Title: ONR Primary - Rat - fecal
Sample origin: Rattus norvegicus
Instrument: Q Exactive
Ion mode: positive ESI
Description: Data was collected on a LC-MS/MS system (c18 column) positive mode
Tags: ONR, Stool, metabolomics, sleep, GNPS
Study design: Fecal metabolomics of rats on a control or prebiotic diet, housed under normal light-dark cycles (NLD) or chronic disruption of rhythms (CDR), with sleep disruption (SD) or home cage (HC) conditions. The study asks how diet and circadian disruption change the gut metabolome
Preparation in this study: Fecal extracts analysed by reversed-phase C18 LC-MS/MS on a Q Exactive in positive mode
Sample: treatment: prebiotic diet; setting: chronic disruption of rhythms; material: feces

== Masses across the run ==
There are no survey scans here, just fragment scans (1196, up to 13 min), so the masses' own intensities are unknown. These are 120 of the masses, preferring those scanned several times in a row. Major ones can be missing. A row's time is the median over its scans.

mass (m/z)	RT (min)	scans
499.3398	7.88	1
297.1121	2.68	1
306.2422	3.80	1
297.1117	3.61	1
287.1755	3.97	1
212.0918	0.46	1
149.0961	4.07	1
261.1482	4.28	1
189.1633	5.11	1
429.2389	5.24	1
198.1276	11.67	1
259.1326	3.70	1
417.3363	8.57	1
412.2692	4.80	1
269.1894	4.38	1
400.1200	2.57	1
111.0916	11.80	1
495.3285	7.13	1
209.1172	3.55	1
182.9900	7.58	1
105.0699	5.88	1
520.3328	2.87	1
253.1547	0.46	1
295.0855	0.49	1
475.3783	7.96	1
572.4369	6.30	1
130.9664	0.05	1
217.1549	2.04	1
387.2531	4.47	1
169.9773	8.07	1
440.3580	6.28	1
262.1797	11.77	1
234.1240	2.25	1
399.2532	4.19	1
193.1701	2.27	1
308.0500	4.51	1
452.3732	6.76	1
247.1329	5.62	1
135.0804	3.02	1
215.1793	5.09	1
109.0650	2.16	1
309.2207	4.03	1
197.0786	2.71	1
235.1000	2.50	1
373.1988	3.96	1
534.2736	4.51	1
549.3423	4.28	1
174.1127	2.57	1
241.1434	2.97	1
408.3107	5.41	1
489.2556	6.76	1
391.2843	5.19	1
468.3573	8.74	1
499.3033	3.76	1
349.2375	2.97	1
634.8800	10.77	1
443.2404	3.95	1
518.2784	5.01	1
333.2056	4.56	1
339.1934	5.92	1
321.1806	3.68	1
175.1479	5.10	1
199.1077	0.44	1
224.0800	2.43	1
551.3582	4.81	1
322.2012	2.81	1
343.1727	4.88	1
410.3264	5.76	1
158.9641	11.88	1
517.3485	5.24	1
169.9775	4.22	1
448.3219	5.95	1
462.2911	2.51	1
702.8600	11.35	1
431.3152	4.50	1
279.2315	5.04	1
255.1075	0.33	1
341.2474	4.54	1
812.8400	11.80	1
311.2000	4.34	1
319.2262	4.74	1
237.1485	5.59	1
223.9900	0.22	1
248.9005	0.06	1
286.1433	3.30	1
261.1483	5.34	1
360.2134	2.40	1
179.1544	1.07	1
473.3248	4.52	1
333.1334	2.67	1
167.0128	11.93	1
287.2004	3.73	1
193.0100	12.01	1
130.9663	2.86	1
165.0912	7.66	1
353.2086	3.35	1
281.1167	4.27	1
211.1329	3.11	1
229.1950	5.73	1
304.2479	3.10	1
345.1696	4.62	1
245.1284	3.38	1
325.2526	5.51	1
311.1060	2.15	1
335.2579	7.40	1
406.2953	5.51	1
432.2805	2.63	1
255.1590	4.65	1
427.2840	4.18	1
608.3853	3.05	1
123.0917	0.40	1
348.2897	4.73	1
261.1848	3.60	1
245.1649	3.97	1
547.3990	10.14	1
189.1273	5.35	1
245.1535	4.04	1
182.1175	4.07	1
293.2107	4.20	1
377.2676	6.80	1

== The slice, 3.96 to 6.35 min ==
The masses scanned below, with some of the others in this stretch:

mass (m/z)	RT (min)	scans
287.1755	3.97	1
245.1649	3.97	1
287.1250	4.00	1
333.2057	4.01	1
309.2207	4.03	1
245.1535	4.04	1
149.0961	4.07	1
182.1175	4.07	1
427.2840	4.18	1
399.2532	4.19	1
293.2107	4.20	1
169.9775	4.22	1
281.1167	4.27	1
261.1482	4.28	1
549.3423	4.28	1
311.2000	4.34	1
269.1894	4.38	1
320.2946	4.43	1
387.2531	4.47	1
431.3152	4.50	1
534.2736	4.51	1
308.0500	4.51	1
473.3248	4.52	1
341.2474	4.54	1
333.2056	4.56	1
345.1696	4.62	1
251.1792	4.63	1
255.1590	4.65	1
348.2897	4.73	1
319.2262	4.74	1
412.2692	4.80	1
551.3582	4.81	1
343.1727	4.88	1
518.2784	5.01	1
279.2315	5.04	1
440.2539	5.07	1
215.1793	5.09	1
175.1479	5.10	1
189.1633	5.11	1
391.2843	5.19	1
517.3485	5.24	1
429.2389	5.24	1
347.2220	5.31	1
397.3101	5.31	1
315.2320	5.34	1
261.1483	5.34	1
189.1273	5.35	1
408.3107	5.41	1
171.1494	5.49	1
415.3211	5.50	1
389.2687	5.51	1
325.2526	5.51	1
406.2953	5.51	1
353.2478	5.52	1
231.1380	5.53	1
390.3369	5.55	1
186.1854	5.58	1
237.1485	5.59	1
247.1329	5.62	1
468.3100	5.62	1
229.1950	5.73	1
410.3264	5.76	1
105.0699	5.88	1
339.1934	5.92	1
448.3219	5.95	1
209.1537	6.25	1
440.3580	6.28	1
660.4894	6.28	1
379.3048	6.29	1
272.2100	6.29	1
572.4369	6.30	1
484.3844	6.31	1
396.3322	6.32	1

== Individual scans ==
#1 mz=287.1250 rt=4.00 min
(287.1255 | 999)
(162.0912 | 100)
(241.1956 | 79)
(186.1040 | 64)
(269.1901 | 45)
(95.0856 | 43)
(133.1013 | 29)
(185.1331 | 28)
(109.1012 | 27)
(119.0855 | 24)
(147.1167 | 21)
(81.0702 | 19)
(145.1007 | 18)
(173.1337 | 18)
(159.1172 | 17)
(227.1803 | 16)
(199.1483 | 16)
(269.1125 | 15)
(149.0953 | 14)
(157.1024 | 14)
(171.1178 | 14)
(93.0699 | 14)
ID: Ion C15H20NaO4+, likely [M+Na]+ of C15H20O4; structure open. Estimated probability 0.72.
Peak formulas, by exact mass:
- 81.0702: C6H9+
- 93.0699: C7H9+
- 95.0856: C7H11+
- 109.1012: C8H13+
- 119.0855: C9H11+
- 133.1013: C10H13+
- 145.1007: C11H13+
- 147.1167: C11H15+
- 149.0953: C10H13O+
- 159.1172: C12H15+
- 171.1178: C13H15+
- 185.1331: C14H17+
- 186.1040: C13H14O+•
- 287.1255: precursor

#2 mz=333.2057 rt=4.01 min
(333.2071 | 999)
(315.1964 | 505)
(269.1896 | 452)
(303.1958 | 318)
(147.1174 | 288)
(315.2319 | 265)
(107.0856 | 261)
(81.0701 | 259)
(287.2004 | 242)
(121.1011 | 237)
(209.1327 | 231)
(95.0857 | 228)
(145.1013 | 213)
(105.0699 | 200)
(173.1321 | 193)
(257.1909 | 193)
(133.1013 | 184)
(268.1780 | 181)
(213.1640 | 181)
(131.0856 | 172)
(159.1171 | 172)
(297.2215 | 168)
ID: Composition C20H29O4+; not identified further. This scan alone may not settle the call. Estimated probability 0.96.
Peak formulas, by exact mass:
- 81.0701: C6H9+
- 95.0857: C7H11+
- 105.0699: C8H9+
- 107.0856: C8H11+
- 121.1011: C9H13+
- 131.0856: C10H11+
- 133.1013: C10H13+
- 145.1013: C11H13+
- 147.1174: C11H15+
- 159.1171: C12H15+
- 173.1321: C13H17+
- 213.1640: C16H21+
- 257.1909: C18H25O+
- 269.1896: C19H25O+
- 287.2004: C19H27O2+
- 303.1958: C19H27O3+
- 315.1964: C20H27O3+
- 333.2071: precursor

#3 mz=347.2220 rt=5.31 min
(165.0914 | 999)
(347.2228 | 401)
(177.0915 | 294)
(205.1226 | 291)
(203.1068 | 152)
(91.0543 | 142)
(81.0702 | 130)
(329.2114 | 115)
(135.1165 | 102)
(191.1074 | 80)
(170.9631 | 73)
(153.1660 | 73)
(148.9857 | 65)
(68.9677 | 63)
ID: Ion C21H31O4+, likely [M+H]+ of C21H30O4; structure open. Estimated probability 0.84.
Chance of each structure for C21H30O4 [M+H]+:
- 44% 7'-carboxy-alpha-tocotrienol, CC(=CCCC1(C)CCc2c(C)c(O)c(C)c(C)c2O1)CCC(=O)O
- 17% CCOC(=O)C(C)=CCCC1(C)CCc2c(C)c(O)c(C)c(C)c2O1
- 4% CC(=O)Oc1c(C)c(C)c2c(c1C)CCC(C)(CCCC1(C)CO1)O2
- 35% none of these
Peak formulas, by exact mass:
- 81.0702: C6H9+
- 91.0543: C7H7+
- 135.1165: C10H15+
- 165.0914: C10H13O2+
- 177.0915: C11H13O2+
- 191.1074: C12H15O2+
- 203.1068: C13H15O2+
- 205.1226: C13H17O2+
- 329.2114: C21H29O3+
- 347.2228: precursor

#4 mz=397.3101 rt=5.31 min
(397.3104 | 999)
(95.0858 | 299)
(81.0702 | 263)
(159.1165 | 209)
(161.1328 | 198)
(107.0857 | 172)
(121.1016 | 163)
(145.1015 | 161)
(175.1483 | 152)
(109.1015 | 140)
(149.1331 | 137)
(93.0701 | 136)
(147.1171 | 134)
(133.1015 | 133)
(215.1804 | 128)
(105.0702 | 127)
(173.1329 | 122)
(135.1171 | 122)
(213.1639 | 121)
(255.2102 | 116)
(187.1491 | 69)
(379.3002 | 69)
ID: Composition C27H41O2+; not identified further. Estimated probability 1.00. Likely class: Steroids and steroid derivatives.
Chance of each structure:
- 22% 3beta,7alpha-Dihydroxy-5-cholestenoate, CC(CCCC(C)C1CCC2C3C(O)C=C4CC(O)CCC4(C)C3CCC12C)C(=O)O as [M+H-2H2O]+
- 4% CC(CCCC(C)C1CCC2C3C=CC4=CC(O)CCC4(C)C3CCC12C)C(=O)O as [M+H-H2O]+
- 4% 3beta,4beta-dihydroxycholest-5-en-26-oate, CC(CCCC(C)C1CCC2C3CC=C4C(O)C(O)CCC4(C)C3CCC12C)C(=O)O as [M+H-2H2O]+
- 70% none of these
Peak formulas, by exact mass:
- 81.0702: C6H9+
- 93.0701: C7H9+
- 95.0858: C7H11+
- 105.0702: C8H9+
- 107.0857: C8H11+
- 109.1015: C8H13+
- 121.1016: C9H13+
- 133.1015: C10H13+
- 135.1171: C10H15+
- 145.1015: C11H13+
- 147.1171: C11H15+
- 149.1331: C11H17+
- 159.1165: C12H15+
- 161.1328: C12H17+
- 173.1329: C13H17+
- 175.1483: C13H19+
- 187.1491: C14H19+
- 213.1639: C16H21+
- 215.1804: C16H23+
- 255.2102: C19H27+
- 379.3002: C27H39O+
- 397.3104: precursor

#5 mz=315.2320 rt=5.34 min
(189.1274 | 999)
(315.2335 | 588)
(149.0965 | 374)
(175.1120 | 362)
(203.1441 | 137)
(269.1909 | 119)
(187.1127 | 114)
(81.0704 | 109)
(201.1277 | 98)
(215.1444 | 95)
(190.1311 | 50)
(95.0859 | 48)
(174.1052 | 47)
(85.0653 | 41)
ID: Composition C21H31O2+; not identified further. Estimated probability 0.98.
Peak formulas, by exact mass:
- 81.0704: C6H9+
- 85.0653: C5H9O+
- 95.0859: C7H11+
- 149.0965: C10H13O+
- 175.1120: C12H15O+
- 187.1127: C13H15O+
- 189.1274: C13H17O+
- 201.1277: C14H17O+
- 203.1441: C14H19O+
- 269.1909: C19H25O+
- 315.2335: precursor

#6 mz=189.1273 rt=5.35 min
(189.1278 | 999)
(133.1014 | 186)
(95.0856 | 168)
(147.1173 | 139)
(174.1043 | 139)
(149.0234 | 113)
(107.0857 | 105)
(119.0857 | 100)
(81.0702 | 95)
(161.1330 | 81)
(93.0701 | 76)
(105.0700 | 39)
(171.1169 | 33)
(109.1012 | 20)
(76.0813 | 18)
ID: Composition C13H17O+; not identified further. Estimated probability 0.99.
Peak formulas, by exact mass:
- 81.0702: C6H9+
- 93.0701: C7H9+
- 95.0856: C7H11+
- 105.0700: C8H9+
- 107.0857: C8H11+
- 109.1012: C8H13+
- 119.0857: C9H11+
- 133.1014: C10H13+
- 147.1173: C11H15+
- 161.1330: C12H17+
- 171.1169: C13H15+
- 174.1043: C12H14O+•
- 189.1278: precursor

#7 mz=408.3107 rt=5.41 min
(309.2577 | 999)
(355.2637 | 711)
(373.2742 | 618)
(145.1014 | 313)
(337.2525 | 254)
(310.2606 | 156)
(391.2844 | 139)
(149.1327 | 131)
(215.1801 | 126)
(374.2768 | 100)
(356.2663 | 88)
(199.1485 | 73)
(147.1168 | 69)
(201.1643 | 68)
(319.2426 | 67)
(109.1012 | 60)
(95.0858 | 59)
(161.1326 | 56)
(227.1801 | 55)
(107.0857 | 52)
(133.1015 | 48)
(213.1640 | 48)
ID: Tentative: 12-Ketolithocholic acid (C24H38O4, [M+NH4]+), C1CC2CC(O)CCC2(C)C2CC(=O)C3(C)C(C(C)CCC(=O)O)CCC3C12, or a close isomer. Belongs to Steroids and steroid derivatives.
Peak formulas, by exact mass:
- 95.0858: C7H11+
- 107.0857: C8H11+
- 109.1012: C8H13+
- 133.1015: C10H13+
- 145.1014: C11H13+
- 147.1168: C11H15+
- 149.1327: C11H17+
- 161.1326: C12H17+
- 199.1485: C15H19+
- 201.1643: C15H21+
- 213.1640: C16H21+
- 215.1801: C16H23+
- 309.2577: C23H33+
- 337.2525: C24H33O+
- 355.2637: C24H35O2+
- 373.2742: C24H37O3+
- 391.2844: C24H39O4+

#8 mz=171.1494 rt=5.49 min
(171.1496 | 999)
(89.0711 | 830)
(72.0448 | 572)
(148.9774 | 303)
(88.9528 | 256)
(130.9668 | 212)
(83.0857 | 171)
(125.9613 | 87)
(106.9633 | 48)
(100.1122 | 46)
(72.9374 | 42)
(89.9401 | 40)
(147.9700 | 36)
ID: Composition C9H19N2O+; not identified further. Estimated probability 0.96.
Chance of each structure for C9H18N2O [M+H]+:
- 38% 3-Cyclohexyl-1,1-dimethylurea, CN(C)C(=O)NC1CCCCC1
- 62% none of these
Peak formulas, by exact mass:
- 72.0448: C3H6NO+
- 83.0857: C6H11+
- 89.0711: C3H9N2O+
- 100.1122: C6H14N+
- 171.1496: precursor

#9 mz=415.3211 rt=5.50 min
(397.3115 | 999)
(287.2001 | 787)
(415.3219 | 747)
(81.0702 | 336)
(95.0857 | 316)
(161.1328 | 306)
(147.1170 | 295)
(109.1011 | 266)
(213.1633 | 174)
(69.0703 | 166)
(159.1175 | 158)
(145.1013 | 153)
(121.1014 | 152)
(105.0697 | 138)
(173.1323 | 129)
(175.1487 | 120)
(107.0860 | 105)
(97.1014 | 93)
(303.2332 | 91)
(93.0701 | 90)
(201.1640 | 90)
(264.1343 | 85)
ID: Composition C27H43O3+; not identified further. Estimated probability 1.00. Likely class: Steroids and steroid derivatives.
Peak formulas, by exact mass:
- 69.0703: C5H9+
- 81.0702: C6H9+
- 93.0701: C7H9+
- 95.0857: C7H11+
- 97.1014: C7H13+
- 105.0697: C8H9+
- 107.0860: C8H11+
- 109.1011: C8H13+
- 121.1014: C9H13+
- 145.1013: C11H13+
- 147.1170: C11H15+
- 159.1175: C12H15+
- 161.1328: C12H17+
- 173.1323: C13H17+
- 175.1487: C13H19+
- 201.1640: C15H21+
- 213.1633: C16H21+
- 287.2001: C19H27O2+
- 303.2332: C20H31O2+
- 397.3115: C27H41O2+
- 415.3219: precursor

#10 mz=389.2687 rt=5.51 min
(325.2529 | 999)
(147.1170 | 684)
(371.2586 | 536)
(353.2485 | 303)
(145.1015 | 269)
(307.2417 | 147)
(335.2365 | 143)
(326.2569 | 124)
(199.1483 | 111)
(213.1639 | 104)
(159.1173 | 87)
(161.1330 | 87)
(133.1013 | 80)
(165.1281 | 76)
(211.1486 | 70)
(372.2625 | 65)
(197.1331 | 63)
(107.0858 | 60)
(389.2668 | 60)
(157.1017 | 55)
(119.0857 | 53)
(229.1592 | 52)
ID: Composition C24H37O4+; not identified further. Estimated probability 1.00.
Peak formulas, by exact mass:
- 107.0858: C8H11+
- 119.0857: C9H11+
- 133.1013: C10H13+
- 145.1015: C11H13+
- 147.1170: C11H15+
- 157.1017: C12H13+
- 159.1173: C12H15+
- 161.1330: C12H17+
- 165.1281: C11H17O+
- 197.1331: C15H17+
- 199.1483: C15H19+
- 211.1486: C16H19+
- 213.1639: C16H21+
- 229.1592: C16H21O+
- 307.2417: C23H31+
- 325.2529: C23H33O+
- 335.2365: C24H31O+
- 353.2485: C24H33O2+
- 371.2586: C24H35O3+
- 389.2668: precursor

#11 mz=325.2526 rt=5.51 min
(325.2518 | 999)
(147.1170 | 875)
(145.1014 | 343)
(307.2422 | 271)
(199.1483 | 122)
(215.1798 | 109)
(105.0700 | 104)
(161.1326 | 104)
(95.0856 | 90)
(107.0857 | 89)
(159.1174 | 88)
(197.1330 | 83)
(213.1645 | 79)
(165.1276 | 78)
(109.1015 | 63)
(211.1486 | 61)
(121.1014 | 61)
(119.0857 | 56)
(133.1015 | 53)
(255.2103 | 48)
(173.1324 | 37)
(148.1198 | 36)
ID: Composition C23H33O+; not identified further. Estimated probability 0.99.
Peak formulas, by exact mass:
- 95.0856: C7H11+
- 105.0700: C8H9+
- 107.0857: C8H11+
- 109.1015: C8H13+
- 119.0857: C9H11+
- 121.1014: C9H13+
- 133.1015: C10H13+
- 145.1014: C11H13+
- 147.1170: C11H15+
- 159.1174: C12H15+
- 161.1326: C12H17+
- 165.1276: C11H17O+
- 173.1324: C13H17+
- 197.1330: C15H17+
- 199.1483: C15H19+
- 211.1486: C16H19+
- 213.1645: C16H21+
- 215.1798: C16H23+
- 255.2103: C19H27+
- 307.2422: C23H31+
- 325.2518: precursor

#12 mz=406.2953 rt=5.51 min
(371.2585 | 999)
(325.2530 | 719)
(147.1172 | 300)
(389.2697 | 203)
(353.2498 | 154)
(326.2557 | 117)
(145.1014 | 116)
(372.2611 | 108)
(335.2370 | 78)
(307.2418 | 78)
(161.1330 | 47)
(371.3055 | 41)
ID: Composition C24H40NO4+; not identified further. Estimated probability 1.00. Likely class: Steroids and steroid derivatives.
Peak formulas, by exact mass:
- 145.1014: C11H13+
- 147.1172: C11H15+
- 161.1330: C12H17+
- 307.2418: C23H31+
- 325.2530: C23H33O+
- 335.2370: C24H31O+
- 371.2585: C24H35O3+
- 389.2697: C24H37O4+

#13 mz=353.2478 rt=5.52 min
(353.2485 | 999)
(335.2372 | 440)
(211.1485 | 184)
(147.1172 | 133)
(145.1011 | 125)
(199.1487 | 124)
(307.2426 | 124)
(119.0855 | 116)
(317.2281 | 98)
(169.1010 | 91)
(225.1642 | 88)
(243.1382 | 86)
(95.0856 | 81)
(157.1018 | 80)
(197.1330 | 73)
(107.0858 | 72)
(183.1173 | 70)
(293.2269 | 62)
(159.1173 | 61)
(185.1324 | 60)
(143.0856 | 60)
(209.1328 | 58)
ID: Composition C24H33O2+; not identified further. Estimated probability 1.00. Likely class: Steroids and steroid derivatives. Possibly formed in the source.
Peak formulas, by exact mass:
- 95.0856: C7H11+
- 107.0858: C8H11+
- 119.0855: C9H11+
- 143.0856: C11H11+
- 145.1011: C11H13+
- 147.1172: C11H15+
- 157.1018: C12H13+
- 159.1173: C12H15+
- 169.1010: C13H13+
- 183.1173: C14H15+
- 185.1324: C14H17+
- 197.1330: C15H17+
- 199.1487: C15H19+
- 209.1328: C16H17+
- 211.1485: C16H19+
- 225.1642: C17H21+
- 243.1382: C16H19O2+
- 293.2269: C22H29+
- 307.2426: C23H31+
- 335.2372: C24H31O+
- 353.2485: precursor

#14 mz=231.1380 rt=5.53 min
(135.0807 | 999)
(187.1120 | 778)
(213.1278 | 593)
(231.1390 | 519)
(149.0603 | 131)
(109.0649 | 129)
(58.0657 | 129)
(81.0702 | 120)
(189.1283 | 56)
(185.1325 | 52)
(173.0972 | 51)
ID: Composition C15H19O2+; not identified further. Estimated probability 1.00.
Peak formulas, by exact mass:
- 81.0702: C6H9+
- 109.0649: C7H9O+
- 135.0807: C9H11O+
- 149.0603: C9H9O2+
- 173.0972: C12H13O+
- 185.1325: C14H17+
- 187.1120: C13H15O+
- 189.1283: C13H17O+
- 213.1278: C15H17O+
- 231.1390: precursor

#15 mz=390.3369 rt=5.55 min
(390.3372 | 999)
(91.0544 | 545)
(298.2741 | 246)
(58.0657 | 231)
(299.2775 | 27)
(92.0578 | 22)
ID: Ion C25H44NO2+, likely [M]+ of C25H44NO2; structure open. Estimated probability 0.96.
Chance of each structure for C25H44NO2 [M]+:
- 20% C[N+](C)(CCCCCCCCCCCCCCCC(=O)O)Cc1ccccc1 (in silico)
- 3% COC(=O)CCCCCCCCCCCCCC[N+](C)(C)Cc1ccccc1 (in silico)
- 77% none of these
Peak formulas, by exact mass:
- 58.0657: C3H8N+
- 91.0544: C7H7+
- 298.2741: C18H36NO2+
- 390.3372: precursor

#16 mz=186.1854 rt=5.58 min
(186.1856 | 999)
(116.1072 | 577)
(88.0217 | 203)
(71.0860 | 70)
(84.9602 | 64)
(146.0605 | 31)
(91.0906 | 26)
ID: Ion C11H24NO+, likely [M+H]+ of C11H23NO; structure open. Estimated probability 0.99.
Chance of each structure for C11H23NO [M+H]+:
- 12% CCC(C)CNC(=O)C(C)C(C)C (in silico)
- 8% N-[(2S)-2-methylbutyl]hexanamide, CCCCCC(=O)NCC(C)CC
- 8% 3-methyl-N-(2-methylbutyl)pentanamide, CCC(C)CNC(=O)CC(C)CC
- 7% N-pentylhexanamide, CCCCCNC(=O)CCCCC
- 65% none of these
Peak formulas, by exact mass:
- 71.0860: C5H11+
- 116.1072: C6H14NO+
- 186.1856: precursor

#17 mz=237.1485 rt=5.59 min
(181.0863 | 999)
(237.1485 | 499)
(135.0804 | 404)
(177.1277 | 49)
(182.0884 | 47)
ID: Composition C14H21O3+; not identified further. Estimated probability 1.00.
Peak formulas, by exact mass:
- 135.0804: C9H11O+
- 177.1277: C12H17O+
- 181.0863: C10H13O3+
- 237.1485: precursor

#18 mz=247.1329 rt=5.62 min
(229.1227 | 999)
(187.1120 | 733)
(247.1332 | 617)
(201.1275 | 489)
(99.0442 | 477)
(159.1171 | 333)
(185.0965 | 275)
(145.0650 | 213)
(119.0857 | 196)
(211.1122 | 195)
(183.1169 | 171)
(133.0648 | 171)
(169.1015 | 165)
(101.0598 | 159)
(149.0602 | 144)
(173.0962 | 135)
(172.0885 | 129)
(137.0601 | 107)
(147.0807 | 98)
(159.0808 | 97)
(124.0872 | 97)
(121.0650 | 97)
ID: Composition C15H19O3+; not identified further. Estimated probability 1.00.
Peak formulas, by exact mass:
- 99.0442: C5H7O2+
- 101.0598: C5H9O2+
- 119.0857: C9H11+
- 121.0650: C8H9O+
- 133.0648: C9H9O+
- 137.0601: C8H9O2+
- 145.0650: C10H9O+
- 147.0807: C10H11O+
- 149.0602: C9H9O2+
- 159.0808: C11H11O+
- 159.1171: C12H15+
- 169.1015: C13H13+
- 172.0885: C12H12O+•
- 173.0962: C12H13O+
- 183.1169: C14H15+
- 185.0965: C13H13O+
- 187.1120: C13H15O+
- 201.1275: C14H17O+
- 211.1122: C15H15O+
- 229.1227: C15H17O2+
- 247.1332: precursor

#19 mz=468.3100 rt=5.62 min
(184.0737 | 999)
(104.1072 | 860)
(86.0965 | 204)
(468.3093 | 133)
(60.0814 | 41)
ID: LPC 14:0, C22H46NO7P, [M+H]+; lysophosphatidylcholine by its class-specific fragments.
Peak formulas, by exact mass:
- 60.0814: C3H10N+
- 86.0965: C5H12N+
- 104.1072: C5H14NO+
- 184.0737: C5H15NO4P+
- 468.3093: precursor

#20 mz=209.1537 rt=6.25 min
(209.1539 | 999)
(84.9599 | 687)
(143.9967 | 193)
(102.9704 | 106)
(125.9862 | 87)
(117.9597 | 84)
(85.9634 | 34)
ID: Composition C13H21O2+; not identified further. This scan alone may not settle the call.

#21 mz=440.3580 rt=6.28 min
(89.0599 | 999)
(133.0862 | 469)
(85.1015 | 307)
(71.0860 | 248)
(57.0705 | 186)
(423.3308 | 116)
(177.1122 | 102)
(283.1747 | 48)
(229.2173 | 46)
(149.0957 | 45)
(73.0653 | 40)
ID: Tentatively CCCCCCCCCCOCCOCCOCCOCCOCCOCCO or a related isomer (C22H46O7, [M+NH4]+). Estimated probability 0.64. Likely class: Organooxygen compounds.
Peak formulas, by exact mass:
- 57.0705: C4H9+
- 71.0860: C5H11+
- 73.0653: C4H9O+
- 85.1015: C6H13+
- 89.0599: C4H9O2+
- 133.0862: C6H13O3+
- 149.0957: C10H13O+
- 177.1122: C8H17O4+
- 229.2173: C14H29O2+
- 283.1747: C12H27O7+
- 423.3308: C22H47O7+

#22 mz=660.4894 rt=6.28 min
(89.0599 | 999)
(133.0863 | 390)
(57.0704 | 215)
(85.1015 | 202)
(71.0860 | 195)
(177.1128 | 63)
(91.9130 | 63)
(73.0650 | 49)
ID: Tentatively CCCCCCCCCCOCCOCCOCCOCCOCCOCCOCCOCCOCCOCCOCCO or a related isomer (C32H66O12, [M+NH4]+). Estimated probability 0.60. Likely class: Organooxygen compounds.
Peak formulas, by exact mass:
- 57.0704: C4H9+
- 71.0860: C5H11+
- 73.0650: C4H9O+
- 85.1015: C6H13+
- 89.0599: C4H9O2+
- 133.0863: C6H13O3+
- 177.1128: C8H17O4+

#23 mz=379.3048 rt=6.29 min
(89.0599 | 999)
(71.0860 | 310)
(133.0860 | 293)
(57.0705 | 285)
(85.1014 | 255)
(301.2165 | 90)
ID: Tentatively 2-[2-[2-[2-(2-decoxyethoxy)ethoxy]ethoxy]ethoxy]ethanol, CCCCCCCCCCOCCOCCOCCOCCOCCO or a related isomer (C20H42O6, [M+H]+). Estimated probability 0.62. Likely class: Organooxygen compounds.
Peak formulas, by exact mass:
- 57.0705: C4H9+
- 71.0860: C5H11+
- 85.1014: C6H13+
- 89.0599: C4H9O2+
- 133.0860: C6H13O3+

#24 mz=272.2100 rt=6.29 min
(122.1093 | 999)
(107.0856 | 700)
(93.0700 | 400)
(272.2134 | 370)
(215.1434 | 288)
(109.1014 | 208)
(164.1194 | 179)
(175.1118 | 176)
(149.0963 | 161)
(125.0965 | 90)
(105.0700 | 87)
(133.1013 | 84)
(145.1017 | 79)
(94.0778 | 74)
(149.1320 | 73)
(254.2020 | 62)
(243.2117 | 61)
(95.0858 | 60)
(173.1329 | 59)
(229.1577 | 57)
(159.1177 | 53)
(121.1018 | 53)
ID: Fragments with one fitting formula: 149.1320 C11H17+, 133.1013 C10H13+, 121.1018 C9H13+, 109.1014 C8H13+, 107.0856 C8H11+, 105.0700 C8H9+, 95.0858 C7H11+, 93.0700 C7H9+. Formula: undetermined. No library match.

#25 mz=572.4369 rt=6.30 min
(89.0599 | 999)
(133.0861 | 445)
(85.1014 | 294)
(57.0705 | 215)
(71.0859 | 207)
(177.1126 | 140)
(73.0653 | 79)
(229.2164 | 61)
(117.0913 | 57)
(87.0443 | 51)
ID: Tentatively CCCCCCCCCCOCCOCCOCCOCCOCCOCCOCCOCCOCCO or a related isomer (C28H58O10, [M+NH4]+). Estimated probability 0.54.
Peak formulas, by exact mass:
- 57.0705: C4H9+
- 71.0859: C5H11+
- 73.0653: C4H9O+
- 85.1014: C6H13+
- 87.0443: C4H7O2+
- 89.0599: C4H9O2+
- 117.0913: C6H13O2+
- 133.0861: C6H13O3+
- 177.1126: C8H17O4+
- 229.2164: C14H29O2+

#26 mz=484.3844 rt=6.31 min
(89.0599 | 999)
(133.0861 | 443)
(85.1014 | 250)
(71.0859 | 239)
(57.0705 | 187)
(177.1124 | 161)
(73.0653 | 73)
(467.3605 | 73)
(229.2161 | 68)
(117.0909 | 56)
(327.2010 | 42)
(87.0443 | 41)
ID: Tentatively CCCCCCCCCCOCCOCCOCCOCCOCCOCCOCCO or a related isomer (C24H50O8, [M+NH4]+). Estimated probability 0.68. Likely class: Organooxygen compounds.
Peak formulas, by exact mass:
- 57.0705: C4H9+
- 71.0859: C5H11+
- 73.0653: C4H9O+
- 85.1014: C6H13+
- 87.0443: C4H7O2+
- 89.0599: C4H9O2+
- 117.0909: C6H13O2+
- 133.0861: C6H13O3+
- 177.1124: C8H17O4+
- 229.2161: C14H29O2+
- 327.2010: C14H31O8+

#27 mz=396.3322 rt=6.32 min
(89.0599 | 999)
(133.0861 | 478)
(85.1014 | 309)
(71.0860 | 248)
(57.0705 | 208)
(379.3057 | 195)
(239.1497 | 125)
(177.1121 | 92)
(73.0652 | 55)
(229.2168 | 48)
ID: Appears at about the same time as scan 23, and the two masses fit one molecule, C20H42O6, as [M+H]+ there and [M+NH4]+ here. Tentatively 2-[2-[2-[2-(2-decoxyethoxy)ethoxy]ethoxy]ethoxy]ethanol, CCCCCCCCCCOCCOCCOCCOCCOCCO or a related isomer (C20H42O6, [M+NH4]+). Estimated probability 0.53.
Peak formulas, by exact mass:
- 57.0705: C4H9+
- 71.0860: C5H11+
- 73.0652: C4H9O+
- 85.1014: C6H13+
- 89.0599: C4H9O2+
- 133.0861: C6H13O3+
- 177.1121: C8H17O4+
- 239.1497: C10H23O6+
- 379.3057: C20H43O6+

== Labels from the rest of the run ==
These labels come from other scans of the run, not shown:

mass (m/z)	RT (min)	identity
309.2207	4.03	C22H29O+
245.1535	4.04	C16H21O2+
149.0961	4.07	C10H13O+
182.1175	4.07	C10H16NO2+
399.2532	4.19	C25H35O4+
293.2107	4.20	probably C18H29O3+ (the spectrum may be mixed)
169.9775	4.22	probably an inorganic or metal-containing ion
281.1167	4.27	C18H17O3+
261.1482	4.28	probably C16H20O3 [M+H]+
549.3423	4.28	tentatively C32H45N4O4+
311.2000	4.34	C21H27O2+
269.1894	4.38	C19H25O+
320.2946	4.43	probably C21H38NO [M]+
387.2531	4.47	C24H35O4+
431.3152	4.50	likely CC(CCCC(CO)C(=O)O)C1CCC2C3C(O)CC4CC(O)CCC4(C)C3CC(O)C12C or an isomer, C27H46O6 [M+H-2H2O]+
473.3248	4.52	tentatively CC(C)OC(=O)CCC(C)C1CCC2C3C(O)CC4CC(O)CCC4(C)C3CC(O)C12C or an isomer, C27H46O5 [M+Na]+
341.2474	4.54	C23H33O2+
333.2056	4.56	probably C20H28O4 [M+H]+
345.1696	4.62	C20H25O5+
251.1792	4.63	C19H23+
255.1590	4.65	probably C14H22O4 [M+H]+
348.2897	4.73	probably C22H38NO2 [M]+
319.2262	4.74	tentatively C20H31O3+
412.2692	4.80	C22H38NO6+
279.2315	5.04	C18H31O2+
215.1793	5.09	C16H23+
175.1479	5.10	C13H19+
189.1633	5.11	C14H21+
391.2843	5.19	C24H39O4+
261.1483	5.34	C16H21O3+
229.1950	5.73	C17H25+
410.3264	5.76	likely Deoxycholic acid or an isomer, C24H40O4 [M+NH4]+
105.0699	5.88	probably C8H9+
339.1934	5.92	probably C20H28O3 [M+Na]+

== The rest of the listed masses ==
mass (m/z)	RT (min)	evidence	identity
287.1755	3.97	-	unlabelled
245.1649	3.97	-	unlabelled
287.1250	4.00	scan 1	probably C15H20O4 [M+Na]+
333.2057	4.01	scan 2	probably C20H29O4+
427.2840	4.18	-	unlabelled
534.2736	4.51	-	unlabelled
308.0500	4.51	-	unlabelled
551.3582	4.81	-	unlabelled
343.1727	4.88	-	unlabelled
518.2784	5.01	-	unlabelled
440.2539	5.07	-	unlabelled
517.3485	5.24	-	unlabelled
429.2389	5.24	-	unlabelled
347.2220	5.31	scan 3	probably C21H30O4 [M+H]+
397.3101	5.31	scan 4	C27H41O2+
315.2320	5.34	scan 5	C21H31O2+
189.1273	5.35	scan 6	C13H17O+
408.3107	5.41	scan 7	tentatively 12-Ketolithocholic acid or an isomer, C24H38O4 [M+NH4]+
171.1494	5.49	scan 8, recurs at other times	C9H19N2O+ (perhaps background, or a peak's tail)
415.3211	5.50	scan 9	C27H43O3+
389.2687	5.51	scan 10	C24H37O4+
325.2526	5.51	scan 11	C23H33O+
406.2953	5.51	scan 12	C24H40NO4+
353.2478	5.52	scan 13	C24H33O2+
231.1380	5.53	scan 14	C15H19O2+
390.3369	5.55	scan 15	probably C25H44NO2 [M]+
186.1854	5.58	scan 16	probably C11H23NO [M+H]+
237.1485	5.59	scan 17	C14H21O3+
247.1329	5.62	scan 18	C15H19O3+
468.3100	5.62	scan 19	LPC 14:0, C22H46NO7P [M+H]+
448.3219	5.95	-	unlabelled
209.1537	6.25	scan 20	probably C13H21O2+
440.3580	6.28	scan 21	tentatively CCCCCCCCCCOCCOCCOCCOCCOCCOCCO or an isomer, C22H46O7 [M+NH4]+, usually a lab contaminant
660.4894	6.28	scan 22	tentatively CCCCCCCCCCOCCOCCOCCOCCOCCOCCOCCOCCOCCOCCOCCO or an isomer, C32H66O12 [M+NH4]+, usually a lab contaminant
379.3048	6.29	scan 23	tentatively 2-[2-[2-[2-(2-decoxyethoxy)ethoxy]ethoxy]ethoxy]ethanol or an isomer, C20H42O6 [M+H]+, usually a lab contaminant
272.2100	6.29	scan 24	unlabelled
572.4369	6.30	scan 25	tentatively CCCCCCCCCCOCCOCCOCCOCCOCCOCCOCCOCCOCCO or an isomer, C28H58O10 [M+NH4]+, usually a lab contaminant
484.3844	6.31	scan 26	tentatively CCCCCCCCCCOCCOCCOCCOCCOCCOCCOCCO or an isomer, C24H50O8 [M+NH4]+, usually a lab contaminant
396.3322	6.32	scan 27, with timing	probably [M+NH4]+ of the molecule that gives 379.3048 (C20H42O6), usually a lab contaminant

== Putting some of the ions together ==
- At 6.29 min, 2 masses probably come from one molecule, tentatively 2-[2-[2-[2-(2-decoxyethoxy)ethoxy]ethoxy]ethoxy]ethanol or an isomer (C20H42O6), usually a lab contaminant: 379.3048 [M+H]+ and 396.3322 [M+NH4]+.